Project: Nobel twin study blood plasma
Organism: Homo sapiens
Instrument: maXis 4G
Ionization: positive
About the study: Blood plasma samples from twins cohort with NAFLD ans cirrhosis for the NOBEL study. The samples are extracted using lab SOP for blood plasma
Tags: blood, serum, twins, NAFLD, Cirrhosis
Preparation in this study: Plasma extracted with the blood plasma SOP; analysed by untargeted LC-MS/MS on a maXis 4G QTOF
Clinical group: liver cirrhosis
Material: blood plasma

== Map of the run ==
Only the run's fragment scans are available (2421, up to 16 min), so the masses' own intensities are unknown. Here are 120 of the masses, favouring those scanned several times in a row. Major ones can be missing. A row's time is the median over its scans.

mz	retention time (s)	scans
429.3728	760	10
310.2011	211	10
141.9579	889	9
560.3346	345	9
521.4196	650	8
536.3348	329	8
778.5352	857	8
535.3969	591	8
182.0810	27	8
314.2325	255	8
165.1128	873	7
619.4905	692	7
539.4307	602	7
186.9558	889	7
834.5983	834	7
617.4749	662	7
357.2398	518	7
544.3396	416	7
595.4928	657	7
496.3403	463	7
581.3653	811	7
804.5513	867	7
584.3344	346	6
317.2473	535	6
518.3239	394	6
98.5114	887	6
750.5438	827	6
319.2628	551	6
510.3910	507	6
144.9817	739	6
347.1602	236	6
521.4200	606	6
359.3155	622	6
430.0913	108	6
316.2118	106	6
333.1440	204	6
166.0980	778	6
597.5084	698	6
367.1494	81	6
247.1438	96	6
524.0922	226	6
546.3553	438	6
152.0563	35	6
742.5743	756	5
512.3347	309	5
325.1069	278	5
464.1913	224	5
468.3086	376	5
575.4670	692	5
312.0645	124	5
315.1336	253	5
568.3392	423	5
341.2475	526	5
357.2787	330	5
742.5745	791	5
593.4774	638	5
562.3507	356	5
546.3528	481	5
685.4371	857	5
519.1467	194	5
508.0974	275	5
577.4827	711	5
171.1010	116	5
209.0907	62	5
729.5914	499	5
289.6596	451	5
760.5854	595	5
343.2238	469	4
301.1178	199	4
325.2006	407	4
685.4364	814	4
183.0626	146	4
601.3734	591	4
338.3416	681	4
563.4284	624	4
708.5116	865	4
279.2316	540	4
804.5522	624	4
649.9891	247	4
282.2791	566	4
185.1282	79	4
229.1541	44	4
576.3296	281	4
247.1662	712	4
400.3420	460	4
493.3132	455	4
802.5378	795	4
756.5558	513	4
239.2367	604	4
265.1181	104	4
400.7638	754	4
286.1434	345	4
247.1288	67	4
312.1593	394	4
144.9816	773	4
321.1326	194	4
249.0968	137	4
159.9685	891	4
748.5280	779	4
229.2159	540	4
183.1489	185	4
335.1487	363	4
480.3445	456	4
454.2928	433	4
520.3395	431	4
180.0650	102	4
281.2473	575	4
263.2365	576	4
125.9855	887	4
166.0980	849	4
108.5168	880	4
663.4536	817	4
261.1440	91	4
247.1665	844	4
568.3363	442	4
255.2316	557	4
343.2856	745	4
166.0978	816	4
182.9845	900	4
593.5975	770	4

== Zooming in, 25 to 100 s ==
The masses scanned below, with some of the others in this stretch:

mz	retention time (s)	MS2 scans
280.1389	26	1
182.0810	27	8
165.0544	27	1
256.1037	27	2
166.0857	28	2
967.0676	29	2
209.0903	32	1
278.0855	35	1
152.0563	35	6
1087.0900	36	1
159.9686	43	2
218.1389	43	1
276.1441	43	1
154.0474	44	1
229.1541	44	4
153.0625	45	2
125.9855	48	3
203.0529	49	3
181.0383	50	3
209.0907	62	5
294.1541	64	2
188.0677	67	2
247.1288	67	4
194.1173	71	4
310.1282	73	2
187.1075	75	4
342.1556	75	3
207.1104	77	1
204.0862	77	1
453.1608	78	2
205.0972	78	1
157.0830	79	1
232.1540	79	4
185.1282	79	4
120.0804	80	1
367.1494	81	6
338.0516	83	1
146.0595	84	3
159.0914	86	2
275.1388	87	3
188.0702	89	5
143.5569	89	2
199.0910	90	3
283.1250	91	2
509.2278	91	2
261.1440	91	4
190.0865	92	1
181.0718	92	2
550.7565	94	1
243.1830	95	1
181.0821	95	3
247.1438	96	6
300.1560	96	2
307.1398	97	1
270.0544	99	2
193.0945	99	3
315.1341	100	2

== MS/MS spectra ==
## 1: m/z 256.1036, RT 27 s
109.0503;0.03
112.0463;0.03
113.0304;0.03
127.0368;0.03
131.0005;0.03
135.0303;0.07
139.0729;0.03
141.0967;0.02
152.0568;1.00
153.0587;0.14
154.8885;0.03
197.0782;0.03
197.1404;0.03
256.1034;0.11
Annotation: Tentatively ganciclovir, Nc1nc2c(ncn2COC(CO)CO)c(=O)[nH]1 or a related isomer (C9H13N5O4, [M+H]+). (p = 0.53). Class: Imidazopyrimidines.
Candidates for C9H13N5O4 [M+H]+, with the chance of each: ganciclovir, Nc1nc2c(ncn2COC(CO)CO)c(=O)[nH]1: 0.35; 2-amino-9-(1,4-dihydroxybutan-2-yloxy)-1H-purin-6-one, Nc1nc2c(ncn2OC(CO)CCO)c(=O)[nH]1: 0.05; Nc1nc2c(ncn2OCC(CO)CO)c(=O)[nH]1: 0.03; 2-amino-9-(2,3-dihydroxypropoxymethyl)-1H-purin-6-one, Nc1nc2c(ncn2COCC(O)CO)c(=O)[nH]1: 0.03; COC(CO)OCn1cnc2c(=O)[nH]c(N)nc21: 0.03; other: 0.51
Assigned peaks: 135.0303 = C5H3N4O+; 152.0568 = C5H6N5O+; 256.1034 = C9H14N5O4+ (precursor)

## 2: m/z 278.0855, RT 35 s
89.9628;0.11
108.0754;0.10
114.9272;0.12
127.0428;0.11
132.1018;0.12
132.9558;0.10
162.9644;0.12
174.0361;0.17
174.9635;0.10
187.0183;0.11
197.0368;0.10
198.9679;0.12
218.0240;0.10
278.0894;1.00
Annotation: Fragments with one fitting formula: 132.1018 C6H14NO2+.

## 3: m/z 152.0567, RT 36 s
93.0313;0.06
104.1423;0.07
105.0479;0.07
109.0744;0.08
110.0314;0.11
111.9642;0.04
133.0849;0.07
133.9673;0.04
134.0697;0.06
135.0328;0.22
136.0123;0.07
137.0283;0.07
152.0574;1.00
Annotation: Ion formula C5H6N5O+; adduct and structure open.

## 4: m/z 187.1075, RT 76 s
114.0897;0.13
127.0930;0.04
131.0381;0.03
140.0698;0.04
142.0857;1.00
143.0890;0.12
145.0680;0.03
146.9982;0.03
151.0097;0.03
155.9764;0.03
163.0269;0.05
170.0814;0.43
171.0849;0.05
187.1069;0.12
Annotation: Tentative composition C8H15N2O3+. Another ion of the same compound would help confirm this. (p = 0.72).
Assigned peaks: 140.0698 = C7H10NO2+; 142.0857 = C7H12NO2+; 170.0814 = C8H12NO3+; 187.1069 = C8H15N2O3+ (precursor)

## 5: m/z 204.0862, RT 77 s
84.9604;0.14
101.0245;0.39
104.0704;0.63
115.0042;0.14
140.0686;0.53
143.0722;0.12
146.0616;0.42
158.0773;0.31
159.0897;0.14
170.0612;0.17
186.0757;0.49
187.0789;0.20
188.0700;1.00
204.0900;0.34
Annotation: C8H14NO5+; most likely C8H13NO5 as [M+H]+. No structure assigned.

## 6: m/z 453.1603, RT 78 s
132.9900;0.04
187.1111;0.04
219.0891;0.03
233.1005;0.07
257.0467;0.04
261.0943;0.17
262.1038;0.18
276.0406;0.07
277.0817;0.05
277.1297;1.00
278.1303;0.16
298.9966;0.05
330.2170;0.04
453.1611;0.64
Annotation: C19H25N4O9+; most likely C19H24N4O9 as [M+H]+. No structure assigned. (p = 0.86). Class: Organooxygen compounds.
Assigned peaks: 233.1005 = C10H17O6+; 261.0943 = C9H15N3O6+•; 277.0817 = C13H13N2O5+; 277.1297 = C15H19NO4+•; 453.1611 = C19H25N4O9+ (precursor)

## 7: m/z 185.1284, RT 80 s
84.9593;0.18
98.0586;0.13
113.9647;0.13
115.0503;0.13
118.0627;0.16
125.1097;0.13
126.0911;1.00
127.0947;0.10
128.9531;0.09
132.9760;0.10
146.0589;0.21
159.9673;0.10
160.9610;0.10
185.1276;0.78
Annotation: C9H17N2O2+; most likely C9H16N2O2 as [M+H]+. No structure assigned.

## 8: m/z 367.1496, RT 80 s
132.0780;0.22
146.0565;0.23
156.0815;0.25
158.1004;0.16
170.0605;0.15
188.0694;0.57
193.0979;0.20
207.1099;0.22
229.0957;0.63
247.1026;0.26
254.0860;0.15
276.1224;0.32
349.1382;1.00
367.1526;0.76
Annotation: Mass differences fit H2O to 349.1382.

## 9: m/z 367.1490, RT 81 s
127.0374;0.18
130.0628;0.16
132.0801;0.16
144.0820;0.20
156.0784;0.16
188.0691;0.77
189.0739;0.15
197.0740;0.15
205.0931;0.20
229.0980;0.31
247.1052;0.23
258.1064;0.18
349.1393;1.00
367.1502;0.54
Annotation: Tentative composition C17H23N2O7+. (p = 0.59).
Assigned peaks: 132.0801 = C9H10N+; 188.0691 = C11H10NO2+; 349.1393 = C17H21N2O6+; 367.1502 = C17H23N2O7+ (precursor)

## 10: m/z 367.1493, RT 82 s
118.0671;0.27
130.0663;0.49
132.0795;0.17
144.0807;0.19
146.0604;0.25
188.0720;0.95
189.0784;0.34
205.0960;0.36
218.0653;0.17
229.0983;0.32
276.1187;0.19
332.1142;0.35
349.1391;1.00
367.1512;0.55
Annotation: Mass differences fit C6H10O5 to 205.0960. Fragments with one fitting formula: 144.0807 C10H10N+.

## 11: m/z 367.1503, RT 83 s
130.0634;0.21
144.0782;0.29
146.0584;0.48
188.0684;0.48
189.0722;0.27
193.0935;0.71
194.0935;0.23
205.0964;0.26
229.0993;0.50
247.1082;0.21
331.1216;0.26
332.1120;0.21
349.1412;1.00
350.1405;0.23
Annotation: Tentative composition C17H23N2O7+. A better scan would help confirm this.

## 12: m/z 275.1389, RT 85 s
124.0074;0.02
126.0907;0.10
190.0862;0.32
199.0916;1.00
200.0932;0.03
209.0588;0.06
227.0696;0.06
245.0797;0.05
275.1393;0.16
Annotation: Tentative composition C15H19N2O3+. May be an in-source fragment. Some main peaks are unassigned, so the spectrum may be mixed.

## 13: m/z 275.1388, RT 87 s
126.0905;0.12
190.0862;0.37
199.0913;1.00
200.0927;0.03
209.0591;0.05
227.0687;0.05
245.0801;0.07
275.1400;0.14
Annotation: Tentative composition C15H19N2O3+. May be an in-source fragment. Some main peaks are unassigned, so the spectrum may be mixed.

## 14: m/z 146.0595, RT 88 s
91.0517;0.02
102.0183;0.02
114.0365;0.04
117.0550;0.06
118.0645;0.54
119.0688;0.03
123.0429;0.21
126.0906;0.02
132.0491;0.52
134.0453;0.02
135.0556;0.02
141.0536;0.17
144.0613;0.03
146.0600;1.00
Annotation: Tentative composition C9H8NO+.

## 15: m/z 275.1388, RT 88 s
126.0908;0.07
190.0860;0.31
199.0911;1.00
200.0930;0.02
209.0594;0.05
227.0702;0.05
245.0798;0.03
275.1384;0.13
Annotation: Tentative composition C15H19N2O3+. May be an in-source fragment. Some main peaks are unassigned, so the spectrum may be mixed.

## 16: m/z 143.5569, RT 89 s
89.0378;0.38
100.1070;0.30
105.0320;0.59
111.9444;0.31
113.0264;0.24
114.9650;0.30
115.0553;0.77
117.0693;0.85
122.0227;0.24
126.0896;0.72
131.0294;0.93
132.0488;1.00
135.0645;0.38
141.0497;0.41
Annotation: Not annotated.

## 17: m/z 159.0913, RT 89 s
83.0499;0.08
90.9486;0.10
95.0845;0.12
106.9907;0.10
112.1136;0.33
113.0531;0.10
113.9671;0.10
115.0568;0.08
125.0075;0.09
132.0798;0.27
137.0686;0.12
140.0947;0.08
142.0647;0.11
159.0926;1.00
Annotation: Mass differences fit NH3 to 142.0647, HCN to 132.0798. Fragments with one fitting formula: 142.0647 C10H8N+, 132.0798 C9H10N+, 95.0845 C7H11+.

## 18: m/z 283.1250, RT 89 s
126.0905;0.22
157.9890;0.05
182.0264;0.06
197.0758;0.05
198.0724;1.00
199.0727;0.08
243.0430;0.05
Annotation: Tentative composition C11H20N2NaO5+. Another ion of the same compound would help confirm this. (p = 0.71).
Assigned peaks: 126.0905 = C7H12NO+; 198.0724 = C7H13NNaO4+

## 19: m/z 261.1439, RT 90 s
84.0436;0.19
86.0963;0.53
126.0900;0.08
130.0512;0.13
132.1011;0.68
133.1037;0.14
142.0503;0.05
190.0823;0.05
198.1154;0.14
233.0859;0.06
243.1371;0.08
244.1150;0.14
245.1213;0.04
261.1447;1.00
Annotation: Tentatively gamma-Glutamylleucine, CC(C)CC(NC(=O)CCC(N)C(=O)O)C(=O)O or a related isomer (C11H20N2O5, [M+H]+). (p = 0.54). Class: Carboxylic acids and derivatives. A better scan would help confirm this.
Candidates for C11H20N2O5 [M+H]+, with the chance of each: gamma-Glutamylleucine, CC(C)CC(NC(=O)CCC(N)C(=O)O)C(=O)O: 0.34; gamma-Glu-Ile, CCC(C)C(NC(=O)CCC(N)C(=O)O)C(=O)O: 0.19; Glu-Leu, CC(C)CC(NC(=O)C(N)CCC(=O)O)C(=O)O: 0.07; 2-[[(4S)-4-amino-4-carboxybutanoyl]amino]hexanoic acid, CCCCC(NC(=O)CCC(N)C(=O)O)C(=O)O: 0.04; other: 0.36
Assigned peaks: 84.0436 = C4H6NO+; 86.0963 = C5H12N+; 126.0900 = C7H12NO+; 130.0512 = C8H6N2+•; 132.1011 = C6H14NO2+; 261.1447 = C11H21N2O5+ (precursor)

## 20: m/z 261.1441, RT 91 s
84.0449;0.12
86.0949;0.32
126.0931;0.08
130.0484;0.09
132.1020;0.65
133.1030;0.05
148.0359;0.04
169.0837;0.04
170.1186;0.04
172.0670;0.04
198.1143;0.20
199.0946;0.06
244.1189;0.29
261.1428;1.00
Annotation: Ion formula C11H21N2O5+; adduct and structure open. A better scan would help confirm this.

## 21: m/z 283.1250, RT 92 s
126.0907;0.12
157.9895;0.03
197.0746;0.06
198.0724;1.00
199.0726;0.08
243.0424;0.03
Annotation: Elutes with scan 19, and the two masses fit one molecule, C11H20N2O5, as [M+H]+ there and [M+Na]+ here. Tentatively gamma-Glutamylleucine, CC(C)CC(NC(=O)CCC(N)C(=O)O)C(=O)O or a related isomer (C11H20N2O5, [M+Na]+). Another ion of the same compound would help confirm this. (p = 0.57).
Assigned peaks: 126.0907 = C7H12NO+; 198.0724 = C7H13NNaO4+

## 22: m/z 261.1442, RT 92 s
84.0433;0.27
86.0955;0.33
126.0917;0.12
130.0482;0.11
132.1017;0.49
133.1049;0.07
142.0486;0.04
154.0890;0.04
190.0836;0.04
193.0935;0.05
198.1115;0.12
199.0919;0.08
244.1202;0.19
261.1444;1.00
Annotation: Tentatively gamma-Glutamylleucine, CC(C)CC(NC(=O)CCC(N)C(=O)O)C(=O)O or a related isomer (C11H20N2O5, [M+H]+). (p = 0.61). Class: Carboxylic acids and derivatives.
Candidates for C11H20N2O5 [M+H]+, with the chance of each: gamma-Glutamylleucine, CC(C)CC(NC(=O)CCC(N)C(=O)O)C(=O)O: 0.42; gamma-Glu-Ile, CCC(C)C(NC(=O)CCC(N)C(=O)O)C(=O)O: 0.22; 2-[[(4S)-4-amino-4-carboxybutanoyl]amino]hexanoic acid, CCCCC(NC(=O)CCC(N)C(=O)O)C(=O)O: 0.06; other: 0.30
Assigned peaks: 84.0433 = C4H6NO+; 86.0955 = C5H12N+; 126.0917 = C7H12NO+; 132.1017 = C6H14NO2+; 142.0486 = C6H8NO3+; 198.1115 = C10H16NO3+; 261.1444 = C11H21N2O5+ (precursor)

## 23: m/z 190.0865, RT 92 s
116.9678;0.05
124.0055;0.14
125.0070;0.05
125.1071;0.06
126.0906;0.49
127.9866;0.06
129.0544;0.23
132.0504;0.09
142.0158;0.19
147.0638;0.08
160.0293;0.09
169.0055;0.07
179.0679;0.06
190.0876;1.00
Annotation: Fragments with one fitting formula: 126.0906 C7H12NO+, 125.1071 C7H13N2+.

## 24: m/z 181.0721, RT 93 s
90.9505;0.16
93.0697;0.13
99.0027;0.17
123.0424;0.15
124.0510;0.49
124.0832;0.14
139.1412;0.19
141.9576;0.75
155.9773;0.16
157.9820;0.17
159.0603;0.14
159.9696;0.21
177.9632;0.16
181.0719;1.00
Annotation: Ion formula C7H9N4O2+; adduct and structure open. A better scan would help confirm this. Some main peaks are unassigned, so the spectrum may be mixed.

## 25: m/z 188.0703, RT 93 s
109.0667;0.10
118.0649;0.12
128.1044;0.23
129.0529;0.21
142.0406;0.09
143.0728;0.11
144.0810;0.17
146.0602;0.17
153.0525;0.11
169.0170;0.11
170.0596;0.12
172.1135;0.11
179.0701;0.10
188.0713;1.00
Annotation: Ion formula C11H10NO2+; adduct and structure open. May be an in-source fragment.

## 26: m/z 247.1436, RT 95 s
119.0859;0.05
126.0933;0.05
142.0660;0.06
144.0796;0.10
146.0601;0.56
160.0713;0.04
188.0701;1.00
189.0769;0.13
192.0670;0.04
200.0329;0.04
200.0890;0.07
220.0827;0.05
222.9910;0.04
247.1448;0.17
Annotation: Ion formula C14H19N2O2+; adduct and structure open. (p = 1.00).
Assigned peaks: 119.0859 = C9H11+; 144.0796 = C10H10N+; 146.0601 = C9H8NO+; 188.0701 = C11H10NO2+; 189.0769 = C11H11NO2+•; 247.1448 = C14H19N2O2+ (precursor)

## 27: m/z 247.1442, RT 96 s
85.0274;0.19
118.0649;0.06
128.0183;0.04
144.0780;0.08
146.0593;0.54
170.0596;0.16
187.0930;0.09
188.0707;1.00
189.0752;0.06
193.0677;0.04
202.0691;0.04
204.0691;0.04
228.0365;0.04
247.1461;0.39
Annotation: Ion formula C14H19N2O2+; adduct and structure open. (p = 1.00). Class: Carboxylic acids and derivatives.
Assigned peaks: 85.0274 = C4H5O2+; 118.0649 = C8H8N+; 146.0593 = C9H8NO+; 170.0596 = C11H8NO+; 188.0707 = C11H10NO2+

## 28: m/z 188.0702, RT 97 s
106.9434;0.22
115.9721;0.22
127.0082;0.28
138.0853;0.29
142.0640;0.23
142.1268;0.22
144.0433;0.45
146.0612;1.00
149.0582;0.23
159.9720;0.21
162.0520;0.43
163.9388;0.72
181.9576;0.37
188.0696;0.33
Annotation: Tentative composition C11H10NO2+. May be an in-source fragment. Some main peaks are unassigned, so the spectrum may be mixed.

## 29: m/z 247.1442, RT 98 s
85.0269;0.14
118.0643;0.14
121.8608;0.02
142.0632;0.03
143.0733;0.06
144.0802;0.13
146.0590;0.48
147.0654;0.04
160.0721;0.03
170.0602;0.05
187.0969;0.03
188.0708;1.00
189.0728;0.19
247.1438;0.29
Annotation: Ion formula C14H19N2O2+; adduct and structure open. A better scan would help confirm this.

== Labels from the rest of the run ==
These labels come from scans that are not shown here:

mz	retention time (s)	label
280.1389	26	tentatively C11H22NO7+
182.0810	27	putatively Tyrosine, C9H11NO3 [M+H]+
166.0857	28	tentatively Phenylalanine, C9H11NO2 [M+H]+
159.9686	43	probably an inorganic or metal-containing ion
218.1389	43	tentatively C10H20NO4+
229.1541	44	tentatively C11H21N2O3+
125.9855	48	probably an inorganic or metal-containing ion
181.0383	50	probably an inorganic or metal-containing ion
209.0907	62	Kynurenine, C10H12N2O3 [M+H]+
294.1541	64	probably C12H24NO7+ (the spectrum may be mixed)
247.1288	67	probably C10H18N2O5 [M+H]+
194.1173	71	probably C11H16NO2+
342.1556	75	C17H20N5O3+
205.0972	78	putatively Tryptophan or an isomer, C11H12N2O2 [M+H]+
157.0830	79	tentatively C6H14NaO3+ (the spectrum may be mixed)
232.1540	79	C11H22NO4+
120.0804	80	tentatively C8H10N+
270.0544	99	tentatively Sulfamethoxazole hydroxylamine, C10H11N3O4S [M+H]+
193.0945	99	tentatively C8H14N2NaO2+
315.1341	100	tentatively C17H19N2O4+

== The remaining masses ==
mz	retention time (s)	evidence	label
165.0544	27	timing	probably [M+H-NH3]+ of the molecule that gives 182.0810 (putatively Tyrosine)
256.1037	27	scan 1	tentatively ganciclovir or an isomer, C9H13N5O4 [M+H]+
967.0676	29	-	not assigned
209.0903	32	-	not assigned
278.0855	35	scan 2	not assigned
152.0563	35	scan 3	probably C5H6N5O+
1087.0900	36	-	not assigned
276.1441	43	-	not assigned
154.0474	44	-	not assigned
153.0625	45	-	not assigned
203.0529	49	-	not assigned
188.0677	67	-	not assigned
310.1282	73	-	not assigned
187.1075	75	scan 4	tentatively C8H15N2O3+
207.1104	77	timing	probably [M+Na]+ of the molecule that gives 185.1282 (C9H16N2O2)
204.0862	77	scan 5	probably C8H13NO5 [M+H]+
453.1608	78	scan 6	probably C19H24N4O9 [M+H]+
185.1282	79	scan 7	probably C9H16N2O2 [M+H]+
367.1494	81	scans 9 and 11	tentatively C17H23N2O7+
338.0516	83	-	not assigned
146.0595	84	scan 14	tentatively C9H8NO+
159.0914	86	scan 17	not assigned
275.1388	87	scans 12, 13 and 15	tentatively C15H19N2O3+ (the spectrum may be mixed)
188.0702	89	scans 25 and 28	probably C11H10NO2+
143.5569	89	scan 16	not assigned
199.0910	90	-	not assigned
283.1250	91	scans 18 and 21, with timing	probably [M+Na]+ of the molecule that gives 261.1440 (tentatively gamma-Glutamylleucine or an isomer)
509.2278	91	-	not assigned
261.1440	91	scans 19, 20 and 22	tentatively gamma-Glutamylleucine or an isomer, C11H20N2O5 [M+H]+
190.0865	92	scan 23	not assigned
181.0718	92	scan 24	probably C7H9N4O2+ (the spectrum may be mixed)
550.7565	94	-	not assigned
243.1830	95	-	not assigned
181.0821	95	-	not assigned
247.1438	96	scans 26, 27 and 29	C14H19N2O2+
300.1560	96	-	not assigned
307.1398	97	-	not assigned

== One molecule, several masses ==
- At 27 s, 2 masses probably come from one molecule, putatively Tyrosine (C9H11NO3): 182.0810 [M+H]+ and 165.0544 [M+H-NH3]+.
- At 79 s, 2 masses probably come from one molecule, C9H16N2O2: 185.1282 [M+H]+ and 207.1104 [M+Na]+.
- At 91 s, 2 masses probably come from one molecule, tentatively gamma-Glutamylleucine or an isomer (C11H20N2O5): 261.1440 [M+H]+ and 283.1250 [M+Na]+.